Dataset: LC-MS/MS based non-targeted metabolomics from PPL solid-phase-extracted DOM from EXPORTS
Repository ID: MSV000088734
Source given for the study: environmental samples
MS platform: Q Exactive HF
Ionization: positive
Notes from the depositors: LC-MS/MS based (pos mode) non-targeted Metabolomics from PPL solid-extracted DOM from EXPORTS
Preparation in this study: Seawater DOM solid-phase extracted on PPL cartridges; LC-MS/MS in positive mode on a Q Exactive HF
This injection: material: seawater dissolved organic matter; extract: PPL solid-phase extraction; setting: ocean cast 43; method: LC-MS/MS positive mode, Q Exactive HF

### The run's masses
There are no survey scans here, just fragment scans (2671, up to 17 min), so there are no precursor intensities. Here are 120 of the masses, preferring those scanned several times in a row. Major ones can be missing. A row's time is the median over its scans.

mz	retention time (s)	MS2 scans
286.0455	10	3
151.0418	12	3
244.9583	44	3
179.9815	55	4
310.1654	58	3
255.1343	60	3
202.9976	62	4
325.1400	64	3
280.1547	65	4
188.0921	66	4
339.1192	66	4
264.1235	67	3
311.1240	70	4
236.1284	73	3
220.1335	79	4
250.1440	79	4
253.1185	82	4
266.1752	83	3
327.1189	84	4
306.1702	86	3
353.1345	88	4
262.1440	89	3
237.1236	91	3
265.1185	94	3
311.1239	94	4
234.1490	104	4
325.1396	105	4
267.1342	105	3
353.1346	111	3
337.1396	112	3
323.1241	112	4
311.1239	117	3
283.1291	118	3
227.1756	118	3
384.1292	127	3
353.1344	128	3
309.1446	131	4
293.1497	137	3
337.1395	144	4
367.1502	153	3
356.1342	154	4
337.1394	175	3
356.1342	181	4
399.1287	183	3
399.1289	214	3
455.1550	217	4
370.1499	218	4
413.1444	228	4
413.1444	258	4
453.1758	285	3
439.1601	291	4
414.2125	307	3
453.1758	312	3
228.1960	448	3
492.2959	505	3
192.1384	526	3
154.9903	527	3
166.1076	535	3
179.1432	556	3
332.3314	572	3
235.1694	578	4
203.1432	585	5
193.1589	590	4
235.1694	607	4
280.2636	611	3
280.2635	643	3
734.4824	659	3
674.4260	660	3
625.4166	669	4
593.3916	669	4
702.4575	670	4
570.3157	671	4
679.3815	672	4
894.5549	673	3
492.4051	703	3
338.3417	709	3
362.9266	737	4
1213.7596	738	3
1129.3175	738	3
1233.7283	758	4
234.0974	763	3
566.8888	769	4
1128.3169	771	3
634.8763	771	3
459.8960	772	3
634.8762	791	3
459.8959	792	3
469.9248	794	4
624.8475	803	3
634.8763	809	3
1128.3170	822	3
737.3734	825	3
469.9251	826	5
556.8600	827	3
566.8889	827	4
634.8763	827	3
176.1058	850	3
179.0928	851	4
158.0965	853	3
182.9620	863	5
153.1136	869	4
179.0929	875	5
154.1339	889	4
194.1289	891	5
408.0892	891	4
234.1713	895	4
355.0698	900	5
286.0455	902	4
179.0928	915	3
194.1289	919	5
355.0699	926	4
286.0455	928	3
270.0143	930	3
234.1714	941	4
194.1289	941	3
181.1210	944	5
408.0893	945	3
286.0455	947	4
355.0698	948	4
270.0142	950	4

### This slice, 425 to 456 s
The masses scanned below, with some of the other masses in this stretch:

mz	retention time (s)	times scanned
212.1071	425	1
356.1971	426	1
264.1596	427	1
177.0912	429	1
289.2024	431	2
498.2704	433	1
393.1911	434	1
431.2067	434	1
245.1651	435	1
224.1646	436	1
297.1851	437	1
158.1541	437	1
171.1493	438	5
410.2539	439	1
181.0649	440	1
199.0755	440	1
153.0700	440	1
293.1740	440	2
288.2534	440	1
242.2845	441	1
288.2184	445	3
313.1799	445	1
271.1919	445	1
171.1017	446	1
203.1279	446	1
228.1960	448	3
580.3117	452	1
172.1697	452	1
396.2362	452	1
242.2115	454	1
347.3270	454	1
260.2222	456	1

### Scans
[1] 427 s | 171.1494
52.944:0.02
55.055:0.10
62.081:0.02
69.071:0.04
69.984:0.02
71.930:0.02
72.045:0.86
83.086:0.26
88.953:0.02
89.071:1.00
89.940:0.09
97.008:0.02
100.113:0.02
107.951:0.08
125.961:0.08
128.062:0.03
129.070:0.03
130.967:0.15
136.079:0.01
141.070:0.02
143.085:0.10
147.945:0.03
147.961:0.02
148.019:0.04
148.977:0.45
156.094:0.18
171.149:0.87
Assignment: [M+H]+ of C9H18N2O; best candidate, uncertain: 3-Cyclohexyl-1,1-dimethylurea, CN(C)C(=O)NC1CCCCC1.
Structure candidates for C9H18N2O [M+H]+, most likely first: 3-Cyclohexyl-1,1-dimethylurea, CN(C)C(=O)NC1CCCCC1 (55%); not listed (45%)
Fragment ions: 171.149 C9H19N2O+ (precursor); 89.071 C3H9N2O+; 83.086 C6H11+; 72.045 C3H6NO+; 55.055 C4H7+

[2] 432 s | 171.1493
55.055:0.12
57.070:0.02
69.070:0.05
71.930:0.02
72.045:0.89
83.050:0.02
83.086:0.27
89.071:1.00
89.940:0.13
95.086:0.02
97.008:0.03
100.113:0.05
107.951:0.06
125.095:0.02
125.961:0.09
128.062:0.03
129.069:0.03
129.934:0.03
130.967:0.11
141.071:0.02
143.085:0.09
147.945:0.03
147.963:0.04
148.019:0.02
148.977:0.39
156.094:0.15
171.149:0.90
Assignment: [M+H]+ of C9H18N2O; best candidate, uncertain: 3-Cyclohexyl-1,1-dimethylurea, CN(C)C(=O)NC1CCCCC1.
Structure candidates for C9H18N2O [M+H]+, most likely first: 3-Cyclohexyl-1,1-dimethylurea, CN(C)C(=O)NC1CCCCC1 (55%); not listed (45%)
Fragment ions: 171.149 C9H19N2O+ (precursor); 100.113 C6H14N+; 89.071 C3H9N2O+; 83.086 C6H11+; 72.045 C3H6NO+; 69.070 C5H9+; 55.055 C4H7+

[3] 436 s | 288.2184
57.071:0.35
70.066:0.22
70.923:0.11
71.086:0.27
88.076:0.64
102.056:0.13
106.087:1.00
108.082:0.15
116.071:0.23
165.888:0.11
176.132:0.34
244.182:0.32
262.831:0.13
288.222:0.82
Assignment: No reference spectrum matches. Formula: undetermined. Small ions: 116.071 C5H10NO2+, 106.087 C4H12NO2+, 102.056 C4H8NO2+, 88.076 C4H10NO+, 70.066 C4H8N+. Possible markers: 70.066 (proline immonium).

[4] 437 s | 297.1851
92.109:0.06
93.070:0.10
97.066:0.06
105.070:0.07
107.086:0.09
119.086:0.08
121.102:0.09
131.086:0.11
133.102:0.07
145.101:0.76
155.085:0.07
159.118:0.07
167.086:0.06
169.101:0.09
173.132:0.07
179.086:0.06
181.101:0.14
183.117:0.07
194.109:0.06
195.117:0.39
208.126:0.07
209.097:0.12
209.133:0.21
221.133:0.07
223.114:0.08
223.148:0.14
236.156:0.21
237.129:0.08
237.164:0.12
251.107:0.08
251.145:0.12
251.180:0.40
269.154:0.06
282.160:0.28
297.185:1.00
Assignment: The ion is C20H25O2+. Likely class: Prenol lipids.
Fragment ions: 297.185 C20H25O2+ (precursor); 269.154 C18H21O2+; 251.180 C19H23+; 237.164 C18H21+; 237.129 C17H17O+; 223.148 C17H19+; 221.133 C17H17+; 209.133 C16H17+; 209.097 C15H13O+; 195.117 C15H15+; 183.117 C14H15+; 181.101 C14H13+; 179.086 C14H11+; 173.132 C13H17+; 169.101 C13H13+; 167.086 C13H11+; 159.118 C12H15+; 145.101 C11H13+; 133.102 C10H13+; 131.086 C10H11+; 121.102 C9H13+; 119.086 C9H11+; 107.086 C8H11+; 105.070 C8H9+; 97.066 C6H9O+; 93.070 C7H9+

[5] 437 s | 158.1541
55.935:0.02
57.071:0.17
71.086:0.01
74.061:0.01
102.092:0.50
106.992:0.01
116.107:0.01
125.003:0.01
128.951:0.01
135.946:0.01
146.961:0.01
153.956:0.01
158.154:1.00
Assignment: C9H20NO+; most likely C9H19NO as [M+H]+. No structure assigned.
Fragment ions: 158.154 C9H20NO+ (precursor); 102.092 C5H12NO+; 57.071 C4H9+

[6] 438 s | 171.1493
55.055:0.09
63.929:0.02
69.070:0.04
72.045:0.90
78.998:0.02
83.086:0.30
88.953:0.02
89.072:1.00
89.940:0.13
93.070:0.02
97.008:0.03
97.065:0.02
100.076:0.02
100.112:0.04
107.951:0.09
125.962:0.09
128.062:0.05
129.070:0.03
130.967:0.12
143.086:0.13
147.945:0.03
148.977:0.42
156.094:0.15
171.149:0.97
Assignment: [M+H]+ of C9H18N2O; best candidate, uncertain: 3-Cyclohexyl-1,1-dimethylurea, CN(C)C(=O)NC1CCCCC1.
Structure candidates for C9H18N2O [M+H]+, most likely first: 3-Cyclohexyl-1,1-dimethylurea, CN(C)C(=O)NC1CCCCC1 (55%); not listed (45%)
Fragment ions: 171.149 C9H19N2O+ (precursor); 89.072 C3H9N2O+; 83.086 C6H11+; 72.045 C3H6NO+; 69.070 C5H9+; 55.055 C4H7+

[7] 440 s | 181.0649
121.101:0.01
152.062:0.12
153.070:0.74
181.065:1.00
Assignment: The ion is C13H9O+.
Fragment ions: 181.065 C13H9O+ (precursor); 153.070 C12H9+; 152.062 C12H8+•

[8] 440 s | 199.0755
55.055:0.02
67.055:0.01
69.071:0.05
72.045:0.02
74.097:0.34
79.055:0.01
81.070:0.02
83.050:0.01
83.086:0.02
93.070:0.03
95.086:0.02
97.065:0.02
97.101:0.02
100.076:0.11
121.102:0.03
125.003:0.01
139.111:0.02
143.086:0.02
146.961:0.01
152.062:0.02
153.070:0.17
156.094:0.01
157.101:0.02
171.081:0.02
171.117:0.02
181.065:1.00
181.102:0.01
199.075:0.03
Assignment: C13H11O2+; most likely C13H10O2 as [M+H]+. No structure assigned.
Structure candidates for C13H10O2 [M+H]+, most likely first: Xanthydrol, OC1c2ccccc2Oc2ccccc21 (5%); 4-phenylbenzoic-acid, O=C(O)c1ccc(-c2ccccc2)cc1 (4%); 2-phenylbenzoic acid, O=C(O)c1ccccc1-c1ccccc1 (3%); not listed (88%)
Fragment ions: 199.075 C13H11O2+ (precursor); 181.065 C13H9O+; 153.070 C12H9+

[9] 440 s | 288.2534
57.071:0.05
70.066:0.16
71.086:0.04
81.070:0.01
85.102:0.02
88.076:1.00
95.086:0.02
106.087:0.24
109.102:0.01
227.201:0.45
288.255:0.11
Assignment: C16H33NO3, seen as [M+H]+. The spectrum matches Lauryl diethanolamide, CCCCCCCCCCCC(=O)N(CCO)CCO (MSI level 2). Chain isomers are possible.
Fragment ions: 288.255 C16H34NO3+ (precursor); 227.201 C14H27O2+; 109.102 C8H13+; 106.087 C4H12NO2+; 95.086 C7H11+; 88.076 C4H10NO+; 85.102 C6H13+; 81.070 C6H9+; 71.086 C5H11+; 70.066 C4H8N+

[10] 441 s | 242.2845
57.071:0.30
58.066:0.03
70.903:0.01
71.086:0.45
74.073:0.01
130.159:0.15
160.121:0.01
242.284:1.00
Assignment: The ion is C16H36N+.
Fragment ions: 242.284 C16H36N+ (precursor); 130.159 C8H20N+; 71.086 C5H11+; 58.066 C3H8N+; 57.071 C4H9+

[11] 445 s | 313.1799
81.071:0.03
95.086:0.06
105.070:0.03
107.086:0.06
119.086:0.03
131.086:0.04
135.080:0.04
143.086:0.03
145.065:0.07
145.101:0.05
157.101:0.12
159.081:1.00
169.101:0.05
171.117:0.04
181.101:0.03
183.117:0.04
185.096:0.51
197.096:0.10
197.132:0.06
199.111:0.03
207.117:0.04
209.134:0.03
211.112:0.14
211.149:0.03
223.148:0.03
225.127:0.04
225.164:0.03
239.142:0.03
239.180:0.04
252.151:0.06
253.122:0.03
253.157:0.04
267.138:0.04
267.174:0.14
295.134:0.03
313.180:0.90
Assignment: The ion is C20H25O3+.
Fragment ions: 313.180 C20H25O3+ (precursor); 211.112 C15H15O+; 207.117 C16H15+; 197.096 C14H13O+; 185.096 C13H13O+; 169.101 C13H13+; 159.081 C11H11O+; 157.101 C12H13+; 145.101 C11H13+; 145.065 C10H9O+; 107.086 C8H11+; 95.086 C7H11+

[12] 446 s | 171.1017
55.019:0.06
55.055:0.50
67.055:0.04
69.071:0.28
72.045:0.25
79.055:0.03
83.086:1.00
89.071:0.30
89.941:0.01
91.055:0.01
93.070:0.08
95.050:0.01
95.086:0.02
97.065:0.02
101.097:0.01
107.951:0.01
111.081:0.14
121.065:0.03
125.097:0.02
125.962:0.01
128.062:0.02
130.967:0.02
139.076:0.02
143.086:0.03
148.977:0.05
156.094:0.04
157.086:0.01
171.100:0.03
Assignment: The ion is C9H15O3+.
Fragment ions: 111.081 C7H11O+; 93.070 C7H9+; 83.086 C6H11+; 69.071 C5H9+; 67.055 C5H7+; 55.055 C4H7+; 55.019 C3H3O+

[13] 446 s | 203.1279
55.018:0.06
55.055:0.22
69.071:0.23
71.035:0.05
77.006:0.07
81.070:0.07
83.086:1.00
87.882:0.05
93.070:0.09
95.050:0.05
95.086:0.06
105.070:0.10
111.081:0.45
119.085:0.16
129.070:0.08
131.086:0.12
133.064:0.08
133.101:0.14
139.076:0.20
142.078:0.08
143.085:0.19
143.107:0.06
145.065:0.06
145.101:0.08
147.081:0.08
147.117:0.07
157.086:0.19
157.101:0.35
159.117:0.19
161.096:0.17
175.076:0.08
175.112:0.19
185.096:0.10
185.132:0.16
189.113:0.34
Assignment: Ion formula probably C10H19O4+. This spectrum alone may not be enough to confirm it.
Structure candidates for C10H18O4 [M+H]+, most likely first: 8-ethoxy-8-oxooctanoic acid, CCOC(=O)CCCCCCC(=O)O (13%); Dimethyl suberate, COC(=O)CCCCCCC(=O)OC (10%); Sebacic acid, O=C(O)CCCCCCCCC(=O)O (7%); COC(=O)CCCCCCCC(=O)O (6%); not listed (64%)
Fragment ions: 189.113 C9H17O4+; 157.086 C8H13O3+; 143.107 C8H15O2+; 139.076 C8H11O2+; 131.086 C10H11+; 119.085 C9H11+; 111.081 C7H11O+; 105.070 C8H9+; 95.086 C7H11+; 95.050 C6H7O+; 93.070 C7H9+; 83.086 C6H11+; 81.070 C6H9+; 69.071 C5H9+; 55.055 C4H7+; 55.018 C3H3O+

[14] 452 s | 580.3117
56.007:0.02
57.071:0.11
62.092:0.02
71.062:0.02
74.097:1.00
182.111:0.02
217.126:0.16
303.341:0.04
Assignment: Ion formula probably C30H46NO10+.
Fragment ions: 57.071 C4H9+

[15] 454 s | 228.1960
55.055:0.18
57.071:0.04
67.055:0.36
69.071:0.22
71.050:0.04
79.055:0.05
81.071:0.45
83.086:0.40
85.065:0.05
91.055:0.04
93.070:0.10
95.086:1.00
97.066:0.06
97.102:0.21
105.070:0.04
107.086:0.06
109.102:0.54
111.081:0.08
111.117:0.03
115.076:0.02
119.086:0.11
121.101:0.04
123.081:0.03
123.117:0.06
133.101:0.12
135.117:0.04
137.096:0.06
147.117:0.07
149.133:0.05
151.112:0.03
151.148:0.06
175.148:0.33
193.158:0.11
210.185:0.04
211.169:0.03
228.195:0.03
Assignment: The ion is C13H26NO2+. Likely class: Fatty Acyls.
Fragment ions: 228.195 C13H26NO2+ (precursor); 210.185 C13H24NO+; 193.158 C13H21O+; 175.148 C13H19+; 151.148 C11H19+; 149.133 C11H17+; 147.117 C11H15+; 133.101 C10H13+; 123.117 C9H15+; 121.101 C9H13+; 119.086 C9H11+; 111.081 C7H11O+; 109.102 C8H13+; 107.086 C8H11+; 105.070 C8H9+; 97.102 C7H13+; 97.066 C6H9O+; 95.086 C7H11+; 93.070 C7H9+; 85.065 C5H9O+; 83.086 C6H11+; 81.071 C6H9+; 79.055 C6H7+; 69.071 C5H9+; 67.055 C5H7+; 55.055 C4H7+

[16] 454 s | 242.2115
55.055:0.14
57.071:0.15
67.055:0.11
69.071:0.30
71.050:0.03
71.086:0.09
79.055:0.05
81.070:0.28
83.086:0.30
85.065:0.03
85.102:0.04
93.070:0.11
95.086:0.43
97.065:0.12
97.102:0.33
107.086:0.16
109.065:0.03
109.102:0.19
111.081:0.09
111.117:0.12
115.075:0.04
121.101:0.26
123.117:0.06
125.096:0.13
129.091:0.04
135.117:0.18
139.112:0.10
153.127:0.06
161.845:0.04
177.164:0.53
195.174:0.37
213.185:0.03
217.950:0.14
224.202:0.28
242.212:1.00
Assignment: The ion is C14H28NO2+.
Fragment ions: 242.212 C14H28NO2+ (precursor); 224.202 C14H26NO+; 213.185 C13H25O2+; 195.174 C13H23O+; 177.164 C13H21+; 153.127 C10H17O+; 139.112 C9H15O+; 129.091 C7H13O2+; 125.096 C8H13O+; 123.117 C9H15+; 121.101 C9H13+; 115.075 C6H11O2+; 111.117 C8H15+; 111.081 C7H11O+; 109.102 C8H13+; 109.065 C7H9O+; 107.086 C8H11+; 97.102 C7H13+; 97.065 C6H9O+; 95.086 C7H11+; 93.070 C7H9+; 85.102 C6H13+; 85.065 C5H9O+; 83.086 C6H11+; 81.070 C6H9+; 79.055 C6H7+; 71.086 C5H11+; 71.050 C4H7O+; 69.071 C5H9+; 67.055 C5H7+; 57.071 C4H9+; 55.055 C4H7+

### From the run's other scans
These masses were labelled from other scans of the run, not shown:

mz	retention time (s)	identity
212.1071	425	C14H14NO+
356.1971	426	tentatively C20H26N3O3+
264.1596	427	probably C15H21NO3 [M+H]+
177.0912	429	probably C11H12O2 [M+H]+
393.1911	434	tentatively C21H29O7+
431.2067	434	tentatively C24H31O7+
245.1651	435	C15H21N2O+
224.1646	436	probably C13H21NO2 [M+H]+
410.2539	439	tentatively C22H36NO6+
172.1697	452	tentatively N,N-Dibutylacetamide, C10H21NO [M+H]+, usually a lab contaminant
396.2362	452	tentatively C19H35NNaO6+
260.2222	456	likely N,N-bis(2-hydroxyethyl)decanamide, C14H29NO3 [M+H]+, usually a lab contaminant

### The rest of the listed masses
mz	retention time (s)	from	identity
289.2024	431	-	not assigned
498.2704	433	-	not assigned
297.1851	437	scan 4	C20H25O2+
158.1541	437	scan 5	probably C9H19NO [M+H]+
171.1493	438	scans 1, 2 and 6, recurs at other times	tentatively 3-Cyclohexyl-1,1-dimethylurea, C9H18N2O [M+H]+ (perhaps background, or a peak's tail)
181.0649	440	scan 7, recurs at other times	C13H9O+ (perhaps background, or a peak's tail)
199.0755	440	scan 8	probably C13H10O2 [M+H]+
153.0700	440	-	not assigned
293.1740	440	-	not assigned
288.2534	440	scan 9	putatively Lauryl diethanolamide or an isomer, C16H33NO3 [M+H]+, usually a lab contaminant
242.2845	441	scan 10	C16H36N+
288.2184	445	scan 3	not assigned
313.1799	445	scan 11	C20H25O3+
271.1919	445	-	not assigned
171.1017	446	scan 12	C9H15O3+
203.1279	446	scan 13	tentatively C10H19O4+
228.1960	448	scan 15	C13H26NO2+
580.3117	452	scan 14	tentatively C30H46NO10+
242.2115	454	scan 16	C14H28NO2+
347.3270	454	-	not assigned